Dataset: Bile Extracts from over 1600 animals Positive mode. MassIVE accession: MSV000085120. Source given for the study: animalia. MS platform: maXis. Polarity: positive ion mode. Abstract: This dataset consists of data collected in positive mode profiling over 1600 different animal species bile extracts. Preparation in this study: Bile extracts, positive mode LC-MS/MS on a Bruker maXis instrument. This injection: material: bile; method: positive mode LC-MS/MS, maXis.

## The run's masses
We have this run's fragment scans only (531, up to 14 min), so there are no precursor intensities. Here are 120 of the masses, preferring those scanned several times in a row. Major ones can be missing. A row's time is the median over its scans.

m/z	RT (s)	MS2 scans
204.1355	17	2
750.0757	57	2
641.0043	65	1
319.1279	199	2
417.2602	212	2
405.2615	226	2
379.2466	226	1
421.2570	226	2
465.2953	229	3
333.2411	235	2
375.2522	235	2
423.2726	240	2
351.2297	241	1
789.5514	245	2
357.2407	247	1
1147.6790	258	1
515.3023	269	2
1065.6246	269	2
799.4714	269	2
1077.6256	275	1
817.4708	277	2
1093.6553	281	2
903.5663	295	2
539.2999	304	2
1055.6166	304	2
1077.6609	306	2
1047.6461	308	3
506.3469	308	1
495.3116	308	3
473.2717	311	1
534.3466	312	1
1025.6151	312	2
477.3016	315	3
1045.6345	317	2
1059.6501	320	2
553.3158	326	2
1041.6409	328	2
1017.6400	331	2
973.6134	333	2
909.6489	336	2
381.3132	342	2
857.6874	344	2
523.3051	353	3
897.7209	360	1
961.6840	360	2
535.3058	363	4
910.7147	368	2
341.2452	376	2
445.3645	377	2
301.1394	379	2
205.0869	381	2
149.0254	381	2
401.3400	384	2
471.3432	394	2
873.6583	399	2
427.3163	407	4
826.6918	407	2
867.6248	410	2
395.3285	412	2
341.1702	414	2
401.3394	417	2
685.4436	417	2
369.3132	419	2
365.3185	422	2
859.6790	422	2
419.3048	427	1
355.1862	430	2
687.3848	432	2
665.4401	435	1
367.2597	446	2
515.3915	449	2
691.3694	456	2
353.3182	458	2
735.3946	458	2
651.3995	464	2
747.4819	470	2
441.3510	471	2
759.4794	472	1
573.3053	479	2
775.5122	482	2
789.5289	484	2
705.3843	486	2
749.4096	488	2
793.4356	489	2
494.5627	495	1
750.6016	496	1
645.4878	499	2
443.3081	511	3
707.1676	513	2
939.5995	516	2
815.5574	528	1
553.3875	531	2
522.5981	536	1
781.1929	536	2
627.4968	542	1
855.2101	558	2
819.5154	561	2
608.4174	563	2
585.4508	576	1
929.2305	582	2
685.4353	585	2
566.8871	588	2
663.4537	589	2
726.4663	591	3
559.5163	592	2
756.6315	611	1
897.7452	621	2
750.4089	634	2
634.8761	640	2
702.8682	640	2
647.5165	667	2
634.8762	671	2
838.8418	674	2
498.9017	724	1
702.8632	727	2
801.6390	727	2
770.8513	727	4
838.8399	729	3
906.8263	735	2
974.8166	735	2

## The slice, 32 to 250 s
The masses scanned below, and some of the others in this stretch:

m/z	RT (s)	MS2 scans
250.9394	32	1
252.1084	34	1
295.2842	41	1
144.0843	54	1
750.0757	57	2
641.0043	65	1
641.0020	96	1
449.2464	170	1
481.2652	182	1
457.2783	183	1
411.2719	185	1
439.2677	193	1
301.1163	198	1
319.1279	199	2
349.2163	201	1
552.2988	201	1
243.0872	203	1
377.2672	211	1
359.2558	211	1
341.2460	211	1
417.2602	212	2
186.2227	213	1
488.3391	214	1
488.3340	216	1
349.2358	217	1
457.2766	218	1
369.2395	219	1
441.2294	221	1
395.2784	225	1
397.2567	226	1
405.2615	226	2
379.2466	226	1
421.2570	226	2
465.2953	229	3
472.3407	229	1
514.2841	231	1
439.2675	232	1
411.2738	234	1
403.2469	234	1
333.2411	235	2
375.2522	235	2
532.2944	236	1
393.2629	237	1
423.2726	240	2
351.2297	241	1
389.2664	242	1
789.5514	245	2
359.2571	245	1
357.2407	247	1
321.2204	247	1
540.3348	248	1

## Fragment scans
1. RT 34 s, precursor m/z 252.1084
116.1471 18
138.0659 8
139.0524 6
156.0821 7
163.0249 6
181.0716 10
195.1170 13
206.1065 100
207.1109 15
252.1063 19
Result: Ion formula C10H14N5O3+; adduct and structure open. This scan alone may not settle the call.

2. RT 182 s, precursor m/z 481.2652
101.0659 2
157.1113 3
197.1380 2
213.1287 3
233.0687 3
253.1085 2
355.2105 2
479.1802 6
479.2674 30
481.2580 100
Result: Tentative composition C20H42NaO11+. Another ion of the same compound would help confirm this.

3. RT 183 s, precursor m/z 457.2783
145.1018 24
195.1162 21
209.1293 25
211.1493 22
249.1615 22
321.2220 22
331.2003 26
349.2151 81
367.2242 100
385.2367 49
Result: Tentative composition C24H41O8+. (p = 0.81).
Fragment ions:
145.1018 C11H13+
195.1162 C15H15+
211.1493 C16H19+
249.1615 C19H21+
321.2220 C23H29O+
367.2242 C24H31O3+
385.2367 C24H33O4+
Candidates for C24H40O8 [M+H]+, with the chance of each:
CC(CCC(=O)O)C1CCC2C3C(O)C(O)C4CC(O)(O)CCC4(C)C3CC(O)(O)C12C (0.32)
CC(CCC(=O)O)C1CCC2(O)C3(O)CCC4CC(O)C(O)C(O)C4(C)C3CC(O)C12C (0.08)
CC(CCC(=O)O)C1CCC2C3C(O)CC4CC(O)C(O)C(O)(O)C4(C)C3CC(O)C12C (0.06)
CC(CCC(=O)O)C1CCC2C3C(CC(O)C12C)C1(C)CCC(O)(O)C(O)C1CC3(O)O (0.05)
CC(CCC(=O)O)C1CCC2C3C(CC(O)C12C)C1(C)CCC(O)(O)CC1C(O)C3(O)O (0.04)
not listed (0.45)

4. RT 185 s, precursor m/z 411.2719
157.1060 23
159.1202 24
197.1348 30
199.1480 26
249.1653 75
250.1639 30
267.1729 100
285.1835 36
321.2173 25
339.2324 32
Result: No formula scored well. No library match.

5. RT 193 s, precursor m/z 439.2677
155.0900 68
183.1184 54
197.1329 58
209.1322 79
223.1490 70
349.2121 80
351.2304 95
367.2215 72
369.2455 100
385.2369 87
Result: Tentative composition C24H39O7+.

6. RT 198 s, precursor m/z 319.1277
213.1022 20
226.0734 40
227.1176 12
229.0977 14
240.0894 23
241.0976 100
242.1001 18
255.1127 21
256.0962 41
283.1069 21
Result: Likely formula C16H18N2O5 ([M+H]+, ion C16H19N2O5+). (p = 0.93).
Fragment ions:
213.1022 C13H13N2O+
227.1176 C14H15N2O+ (C2H4O4 lost)
229.0977 C13H13N2O2+ (C3H6O3 lost)
241.0976 C14H13N2O2+ (C2H6O3 lost)
255.1127 C15H15N2O2+ (CH2O2 + H2O lost)
256.0962 C15H14NO3+ (CH5NO2 lost)
283.1069 C16H15N2O3+ (2 H2O lost)
Candidates for C16H18N2O5 [M+H]+, with the chance of each:
C=CC1=C(C)C(O)(C=C2NC(=O)C(CCC(=O)O)=C2C)NC1=O (0.09)
C=CC1=C(C)C(=O)NC1(O)C=C1NC(=O)C(CCC(=O)O)=C1C (0.08)
C=CC1=C(C)C(=O)NC1=CC1(O)NC(=O)C(CCC(=O)O)=C1C (0.05)
not listed (0.78)

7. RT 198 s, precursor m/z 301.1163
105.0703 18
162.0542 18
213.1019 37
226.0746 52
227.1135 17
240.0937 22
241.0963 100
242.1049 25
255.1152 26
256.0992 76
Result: Elutes with scan 6, and the two masses fit one molecule, C16H18N2O5, as [M+H]+ there and [M+H-H2O]+ here. So this ion is probably C16H17N2O4+.
Fragment ions:
105.0703 C8H9+
162.0542 C9H8NO2+
213.1019 C13H13N2O+ (C3H4O3 lost)
241.0963 C14H13N2O2+ (C2H4O2 lost)
Candidates for C16H16N2O4 [M+H]+, with the chance of each:
C=CC1=C(C)C(=CC2=NC(=O)C(CCC(=O)O)=C2C)NC1=O (0.14)
CCc1cc(=O)n(C)c2c1C(=O)C1=C(NC(O)C=C1C)C2=O (0.04)
not listed (0.82)

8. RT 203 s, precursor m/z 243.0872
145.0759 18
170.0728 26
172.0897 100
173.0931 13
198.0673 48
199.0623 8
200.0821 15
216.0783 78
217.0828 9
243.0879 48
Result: Putatively lumichrome (C12H10N4O2, [M+H]+): Cc1cc2nc3[nH]c(=O)[nH]c(=O)c3nc2cc1C.
Fragment ions:
145.0759 C9H9N2+ (C3H2N2O2 lost)
198.0673 C11H8N3O+ (CH3NO lost)
200.0821 C11H10N3O+ (HNCO lost)
216.0783 C11H10N3O2+ (HCN lost)
243.0879 C12H11N4O2+ precursor

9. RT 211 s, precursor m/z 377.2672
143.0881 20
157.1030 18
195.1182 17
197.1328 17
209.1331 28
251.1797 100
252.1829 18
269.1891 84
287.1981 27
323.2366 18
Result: Precursor loses 3 H2O to 323.2366. No formula scored well. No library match.

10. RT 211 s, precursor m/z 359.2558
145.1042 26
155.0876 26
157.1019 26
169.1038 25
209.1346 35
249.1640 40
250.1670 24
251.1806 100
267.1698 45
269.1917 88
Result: Tentative composition C23H35O3+. Possibly formed in the source. Some main peaks are unassigned, so the spectrum may be mixed.

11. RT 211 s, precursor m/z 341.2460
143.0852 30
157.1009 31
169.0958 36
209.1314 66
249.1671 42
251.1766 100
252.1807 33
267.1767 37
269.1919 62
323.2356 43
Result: Ion formula C23H33O2+; adduct and structure open.

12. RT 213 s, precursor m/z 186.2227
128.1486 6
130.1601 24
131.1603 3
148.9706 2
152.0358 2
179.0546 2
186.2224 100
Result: Ion formula C12H28N+; adduct and structure open. (p = 0.92). Likely class: Organonitrogen compounds.
Fragment ions:
130.1601 C8H20N+ (C4H8 lost)
186.2224 C12H28N+ precursor

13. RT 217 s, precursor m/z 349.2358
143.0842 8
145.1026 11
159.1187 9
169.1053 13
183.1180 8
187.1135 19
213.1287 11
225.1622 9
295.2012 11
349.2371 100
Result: Ion formula C21H33O4+; adduct and structure open. This scan alone may not settle the call.

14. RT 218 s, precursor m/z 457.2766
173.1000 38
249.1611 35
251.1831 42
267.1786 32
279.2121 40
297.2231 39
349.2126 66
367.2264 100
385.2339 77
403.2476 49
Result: Tentative composition C24H41O8+.

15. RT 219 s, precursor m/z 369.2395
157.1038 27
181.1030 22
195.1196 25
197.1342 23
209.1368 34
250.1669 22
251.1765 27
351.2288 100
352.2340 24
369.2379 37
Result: Tentative composition C24H33O3+.

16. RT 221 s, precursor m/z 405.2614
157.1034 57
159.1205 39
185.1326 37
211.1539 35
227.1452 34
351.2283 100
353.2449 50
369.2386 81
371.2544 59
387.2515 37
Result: Likely formula C24H36O5 ([M+H]+, ion C24H37O5+). (p = 0.80).
Fragment ions:
185.1326 C14H17+
351.2283 C24H31O2+ (3 H2O lost)
369.2386 C24H33O3+ (2 H2O lost)
387.2515 C24H35O4+ (H2O lost)
Candidates for C24H36O5 [M+H]+, with the chance of each:
12alpha-hydroxy-3,7-diketocholanic acid, CC(CCC(=O)O)C1CCC2C3C(=O)CC4CC(=O)CCC4(C)C3CC(O)C12C (0.19)
not listed (0.81)

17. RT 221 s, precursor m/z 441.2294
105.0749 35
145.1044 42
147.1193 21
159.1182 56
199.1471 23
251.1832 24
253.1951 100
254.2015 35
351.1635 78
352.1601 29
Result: No formula scored well. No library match.

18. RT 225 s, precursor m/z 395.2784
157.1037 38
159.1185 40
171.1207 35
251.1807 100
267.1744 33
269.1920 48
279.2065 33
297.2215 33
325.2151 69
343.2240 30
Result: Tentative composition C23H39O5+. Some main peaks are unassigned, so the spectrum may be mixed.

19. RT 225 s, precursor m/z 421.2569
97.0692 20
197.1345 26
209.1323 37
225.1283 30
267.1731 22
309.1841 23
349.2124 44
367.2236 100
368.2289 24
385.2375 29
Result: Likely formula C24H36O6 ([M+H]+, ion C24H37O6+). (p = 0.71).
Fragment ions:
209.1323 C16H17+
225.1283 C16H17O+
309.1841 C21H25O2+
349.2124 C24H29O2+
367.2236 C24H31O3+ (3 H2O lost)
385.2375 C24H33O4+ (2 H2O lost)

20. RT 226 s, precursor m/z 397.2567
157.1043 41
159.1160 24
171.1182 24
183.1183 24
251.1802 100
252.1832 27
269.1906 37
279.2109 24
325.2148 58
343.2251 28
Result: Tentative composition C22H37O6+. (p = 0.61).
Fragment ions:
159.1160 C12H15+
171.1182 C13H15+
183.1183 C14H15+
251.1802 C19H23+
269.1906 C19H25O+
279.2109 C21H27+
325.2148 C22H29O2+
343.2251 C22H31O3+ (3 H2O lost)

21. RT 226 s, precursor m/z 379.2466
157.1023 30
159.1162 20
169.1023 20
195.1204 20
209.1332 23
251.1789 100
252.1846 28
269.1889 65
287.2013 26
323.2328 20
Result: Likely formula C22H34O5 ([M+H]+, ion C22H35O5+). (p = 0.74).
Fragment ions:
157.1023 C12H13+
159.1162 C12H15+
169.1023 C13H13+
251.1789 C19H23+
269.1889 C19H25O+
287.2013 C19H27O2+ (C3H8O3 lost)

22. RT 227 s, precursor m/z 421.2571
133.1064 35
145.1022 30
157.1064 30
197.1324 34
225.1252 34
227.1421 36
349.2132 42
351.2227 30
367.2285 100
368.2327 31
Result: Tentative composition C24H37O6+.

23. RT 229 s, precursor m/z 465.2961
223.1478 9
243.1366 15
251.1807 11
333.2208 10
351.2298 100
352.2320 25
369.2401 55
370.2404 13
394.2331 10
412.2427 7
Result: No formula scored well. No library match. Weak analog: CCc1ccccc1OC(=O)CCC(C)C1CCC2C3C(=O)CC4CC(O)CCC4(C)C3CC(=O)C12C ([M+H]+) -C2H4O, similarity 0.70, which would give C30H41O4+.

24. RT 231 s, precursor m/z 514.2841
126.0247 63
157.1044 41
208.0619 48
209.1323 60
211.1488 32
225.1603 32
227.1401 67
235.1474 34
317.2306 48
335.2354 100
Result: Ion formula C26H44NO7S+; adduct and structure open. (p = 1.00).
Fragment ions:
157.1044 C9H17S+
209.1323 C16H17+
211.1488 C16H19+
235.1474 C18H19+
335.2354 C24H31O+

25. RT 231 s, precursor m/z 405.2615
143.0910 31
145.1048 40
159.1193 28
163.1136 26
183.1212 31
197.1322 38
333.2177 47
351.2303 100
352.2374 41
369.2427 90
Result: Likely formula C24H36O5 ([M+H]+, ion C24H37O5+). (p = 0.81).
Fragment ions:
197.1322 C15H17+
333.2177 C24H29O+
351.2303 C24H31O2+ (3 H2O lost)
369.2427 C24H33O3+ (2 H2O lost)

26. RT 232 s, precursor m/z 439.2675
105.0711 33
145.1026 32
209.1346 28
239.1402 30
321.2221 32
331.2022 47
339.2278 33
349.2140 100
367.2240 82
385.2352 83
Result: Tentative composition C24H39O7+. (p = 0.69).
Fragment ions:
105.0711 C8H9+
321.2221 C23H29O+
349.2140 C24H29O2+
367.2240 C24H31O3+
385.2352 C24H33O4+ (3 H2O lost)

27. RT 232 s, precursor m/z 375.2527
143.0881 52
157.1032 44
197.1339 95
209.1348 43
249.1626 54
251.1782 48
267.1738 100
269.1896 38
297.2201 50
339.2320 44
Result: Tentative composition C23H35O4+. Some main peaks are unassigned, so the spectrum may be mixed.

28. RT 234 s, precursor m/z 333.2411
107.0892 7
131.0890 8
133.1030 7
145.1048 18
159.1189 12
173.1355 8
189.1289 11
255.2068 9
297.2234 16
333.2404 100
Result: Tentative composition C21H33O3+. This scan alone may not settle the call.

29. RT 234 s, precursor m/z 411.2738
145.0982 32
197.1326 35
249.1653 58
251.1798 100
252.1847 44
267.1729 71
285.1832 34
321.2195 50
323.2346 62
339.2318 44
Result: Tentative composition C23H39O6+. Another ion of the same compound would help confirm this. Some main peaks are unassigned, so the spectrum may be mixed.

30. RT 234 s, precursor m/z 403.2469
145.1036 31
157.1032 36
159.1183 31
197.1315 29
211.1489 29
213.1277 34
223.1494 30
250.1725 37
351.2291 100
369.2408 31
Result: Ion formula C24H35O5+; adduct and structure open.

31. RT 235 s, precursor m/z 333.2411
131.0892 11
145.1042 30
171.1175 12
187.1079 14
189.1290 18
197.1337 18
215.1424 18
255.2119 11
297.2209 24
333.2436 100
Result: Ion formula C21H33O3+; adduct and structure open.

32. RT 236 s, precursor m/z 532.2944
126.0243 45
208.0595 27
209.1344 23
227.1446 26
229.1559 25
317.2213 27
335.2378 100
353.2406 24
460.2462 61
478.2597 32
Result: Likely formula C26H45NO8S ([M+H]+, ion C26H46NO8S+). (p = 0.92). Likely class: Steroids and steroid derivatives.
Fragment ions:
208.0595 C10H10NO4+
209.1344 C13H21S+
478.2597 C26H40NO5S+ (3 H2O lost)

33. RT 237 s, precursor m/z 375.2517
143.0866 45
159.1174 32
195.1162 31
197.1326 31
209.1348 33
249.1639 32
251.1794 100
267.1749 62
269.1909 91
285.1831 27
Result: Likely formula C23H34O4 ([M+H]+, ion C23H35O4+). Some main peaks are unassigned, so the spectrum may be mixed.

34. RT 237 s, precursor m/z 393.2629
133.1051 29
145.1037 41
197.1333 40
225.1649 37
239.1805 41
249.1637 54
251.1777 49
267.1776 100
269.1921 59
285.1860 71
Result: Tentative composition C23H37O5+. Some main peaks are unassigned, so the spectrum may be mixed.

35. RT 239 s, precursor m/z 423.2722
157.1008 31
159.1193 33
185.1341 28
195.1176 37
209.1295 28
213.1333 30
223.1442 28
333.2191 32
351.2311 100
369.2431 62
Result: Likely formula C24H38O6 ([M+H]+, ion C24H39O6+). Some main peaks are unassigned, so the spectrum may be mixed.

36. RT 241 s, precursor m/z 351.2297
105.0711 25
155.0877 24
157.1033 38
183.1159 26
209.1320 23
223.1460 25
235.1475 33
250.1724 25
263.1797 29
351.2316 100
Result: Tentative composition C24H31O2+. Possibly formed in the source. (p = 0.83).
Fragment ions:
105.0711 C8H9+
183.1159 C14H15+
209.1320 C16H17+
223.1460 C17H19+
235.1475 C18H19+
263.1797 C20H23+ (C4H8O2 lost)
351.2316 C24H31O2+ precursor

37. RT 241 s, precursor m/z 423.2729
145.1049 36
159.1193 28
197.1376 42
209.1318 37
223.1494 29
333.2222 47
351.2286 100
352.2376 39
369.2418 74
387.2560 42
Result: Likely formula C24H38O6 ([M+H]+, ion C24H39O6+). (p = 0.79).
Fragment ions:
209.1318 C16H17+
223.1494 C17H19+
333.2222 C24H29O+
351.2286 C24H31O2+
369.2418 C24H33O3+ (3 H2O lost)
387.2560 C24H35O4+ (2 H2O lost)
Candidates for C24H38O6 [M+H]+, with the chance of each:
CC(CCC(=O)O)C1CCC2C3C(O)CC4CC(O)CCC4(C)C3C(=O)C(O)C12C (0.04)
CC(CCC(=O)O)C1CCC2C3C(=O)C(O)C4CC(O)CCC4(C)C3CC(O)C12C (0.04)
CC(CCC(=O)O)C1CCC2C3C(O)CC4CC(=O)C(O)CC4(C)C3CC(O)C12C (0.03)
not listed (0.89)

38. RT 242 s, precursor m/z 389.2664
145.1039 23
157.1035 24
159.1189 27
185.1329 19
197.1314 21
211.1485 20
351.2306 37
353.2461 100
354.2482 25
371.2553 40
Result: Likely formula C24H36O4 ([M+H]+, ion C24H37O4+). (p = 0.94).
Fragment ions:
185.1329 C14H17+
197.1314 C15H17+
211.1485 C16H19+
353.2461 C24H33O2+ (2 H2O lost)
371.2553 C24H35O3+ (H2O lost)

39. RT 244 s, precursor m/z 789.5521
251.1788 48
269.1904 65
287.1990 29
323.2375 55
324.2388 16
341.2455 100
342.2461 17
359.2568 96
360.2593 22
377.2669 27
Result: Tentative composition C46H77O10+. (p = 0.67).
Fragment ions:
251.1788 C19H23+
269.1904 C19H25O+
287.1990 C19H27O2+
323.2375 C23H31O+
341.2455 C23H33O2+
359.2568 C23H35O3+
377.2669 C23H37O4+

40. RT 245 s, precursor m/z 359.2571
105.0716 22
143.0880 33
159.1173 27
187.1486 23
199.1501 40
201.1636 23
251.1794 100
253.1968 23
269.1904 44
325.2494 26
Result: Tentative composition C23H35O3+. Some main peaks are unassigned, so the spectrum may be mixed.

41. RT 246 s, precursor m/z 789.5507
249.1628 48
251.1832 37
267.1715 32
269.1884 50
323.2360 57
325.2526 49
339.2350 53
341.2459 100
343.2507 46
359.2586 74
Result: Tentative composition C46H77O10+. (p = 0.61).
Fragment ions:
249.1628 C19H21+
251.1832 C12H27O5+
267.1715 C19H23O+
269.1884 C19H25O+
323.2360 C23H31O+
325.2526 C23H33O+
339.2350 C16H35O7+
341.2459 C23H33O2+
343.2507 C19H35O5+
359.2586 C23H35O3+

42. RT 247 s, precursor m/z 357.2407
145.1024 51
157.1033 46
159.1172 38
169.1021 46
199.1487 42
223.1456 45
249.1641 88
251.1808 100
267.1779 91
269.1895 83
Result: Tentative composition C23H33O3+. (p = 0.68).
Fragment ions:
145.1024 C11H13+
159.1172 C12H15+
169.1021 C13H13+
199.1487 C15H19+
223.1456 C17H19+
251.1808 C19H23+
269.1895 C19H25O+ (C4H8O2 lost)
Candidates for C23H32O3 [M+H]+, with the chance of each:
16-Dehydropregnenolone acetate, CC(=O)OC1CCC2(C)C(=CCC3C2CCC2(C)C(C(C)=O)=CCC32)C1 (0.25)
CC(=O)OC1CCC2(C)C(=CC=C3C2CCC2(C)C(C(C)=O)CCC32)C1 (0.05)
CC(=O)OC1CCCC2=CC=C3C4CCC(C(C)=O)C4(C)CCC3C21C (0.03)
not listed (0.67)

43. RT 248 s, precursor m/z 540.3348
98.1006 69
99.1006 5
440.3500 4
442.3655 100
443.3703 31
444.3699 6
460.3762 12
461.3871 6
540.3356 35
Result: Tentative composition C29H50NO6S+. (p = 0.61).
Fragment ions:
440.3500 C29H46NO2+
442.3655 C29H48NO2+ (H2O4S lost)
460.3762 C29H50NO3+ (SO3 lost)
540.3356 C29H50NO6S+ precursor
Candidates for C29H49NO6S [M+H]+, with the chance of each:
COC1CCC2(C)C(C1)CC(OS(=O)(=O)O)C1C2CCC2(C)C(C(C)CCC(=O)N3CCCC3)CCC12 (0.07)
CC(CCC(=O)N1CCCCC1)C1CCC2C3C(O)CC4CC(OS(=O)(=O)O)CCC4(C)C3CCC12C (in silico) (0.04)
not listed (0.89)

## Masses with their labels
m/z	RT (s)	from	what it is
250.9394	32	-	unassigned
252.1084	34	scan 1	probably C10H14N5O3+
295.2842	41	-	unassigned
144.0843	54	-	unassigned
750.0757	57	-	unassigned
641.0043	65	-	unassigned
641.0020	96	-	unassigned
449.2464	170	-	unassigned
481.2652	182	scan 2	tentatively C20H42NaO11+
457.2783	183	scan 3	tentatively C24H41O8+
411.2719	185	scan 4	unassigned
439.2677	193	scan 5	tentatively C24H39O7+
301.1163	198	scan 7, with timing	probably [M+H-H2O]+ of the molecule that gives 319.1279 (C16H18N2O5)
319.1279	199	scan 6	probably C16H18N2O5 [M+H]+
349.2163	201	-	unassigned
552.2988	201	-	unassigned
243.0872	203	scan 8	putatively lumichrome, C12H10N4O2 [M+H]+
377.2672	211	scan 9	unassigned
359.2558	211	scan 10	tentatively C23H35O3+ (the spectrum may be mixed)
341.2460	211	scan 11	probably C23H33O2+
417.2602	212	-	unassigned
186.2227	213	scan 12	C12H28N+
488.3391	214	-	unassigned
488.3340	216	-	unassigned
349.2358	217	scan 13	probably C21H33O4+
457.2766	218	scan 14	tentatively C24H41O8+
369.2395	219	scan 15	tentatively C24H33O3+
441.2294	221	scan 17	unassigned
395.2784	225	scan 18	tentatively C23H39O5+ (the spectrum may be mixed)
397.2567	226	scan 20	tentatively C22H37O6+
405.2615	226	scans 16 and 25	probably C24H36O5 [M+H]+
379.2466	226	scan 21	probably C22H34O5 [M+H]+
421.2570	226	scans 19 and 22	probably C24H36O6 [M+H]+
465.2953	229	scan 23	unassigned
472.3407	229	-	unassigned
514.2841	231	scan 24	C26H44NO7S+
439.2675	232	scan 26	tentatively C24H39O7+
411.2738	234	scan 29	tentatively C23H39O6+ (the spectrum may be mixed)
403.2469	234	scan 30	probably C24H35O5+
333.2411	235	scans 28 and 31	tentatively C21H33O3+
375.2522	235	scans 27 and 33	probably C23H34O4 [M+H]+ (the spectrum may be mixed)
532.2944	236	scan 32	probably C26H45NO8S [M+H]+
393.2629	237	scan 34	tentatively C23H37O5+ (the spectrum may be mixed)
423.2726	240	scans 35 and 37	probably C24H38O6 [M+H]+ (the spectrum may be mixed)
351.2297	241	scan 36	tentatively C24H31O2+
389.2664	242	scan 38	probably C24H36O4 [M+H]+
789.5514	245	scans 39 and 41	tentatively C46H77O10+
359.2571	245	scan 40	tentatively C23H35O3+ (the spectrum may be mixed)
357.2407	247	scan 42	tentatively C23H33O3+
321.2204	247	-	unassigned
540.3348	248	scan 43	tentatively C29H50NO6S+

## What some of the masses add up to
- At 199 s, 2 masses probably come from one molecule, C16H18N2O5: 319.1279 [M+H]+ and 301.1163 [M+H-H2O]+.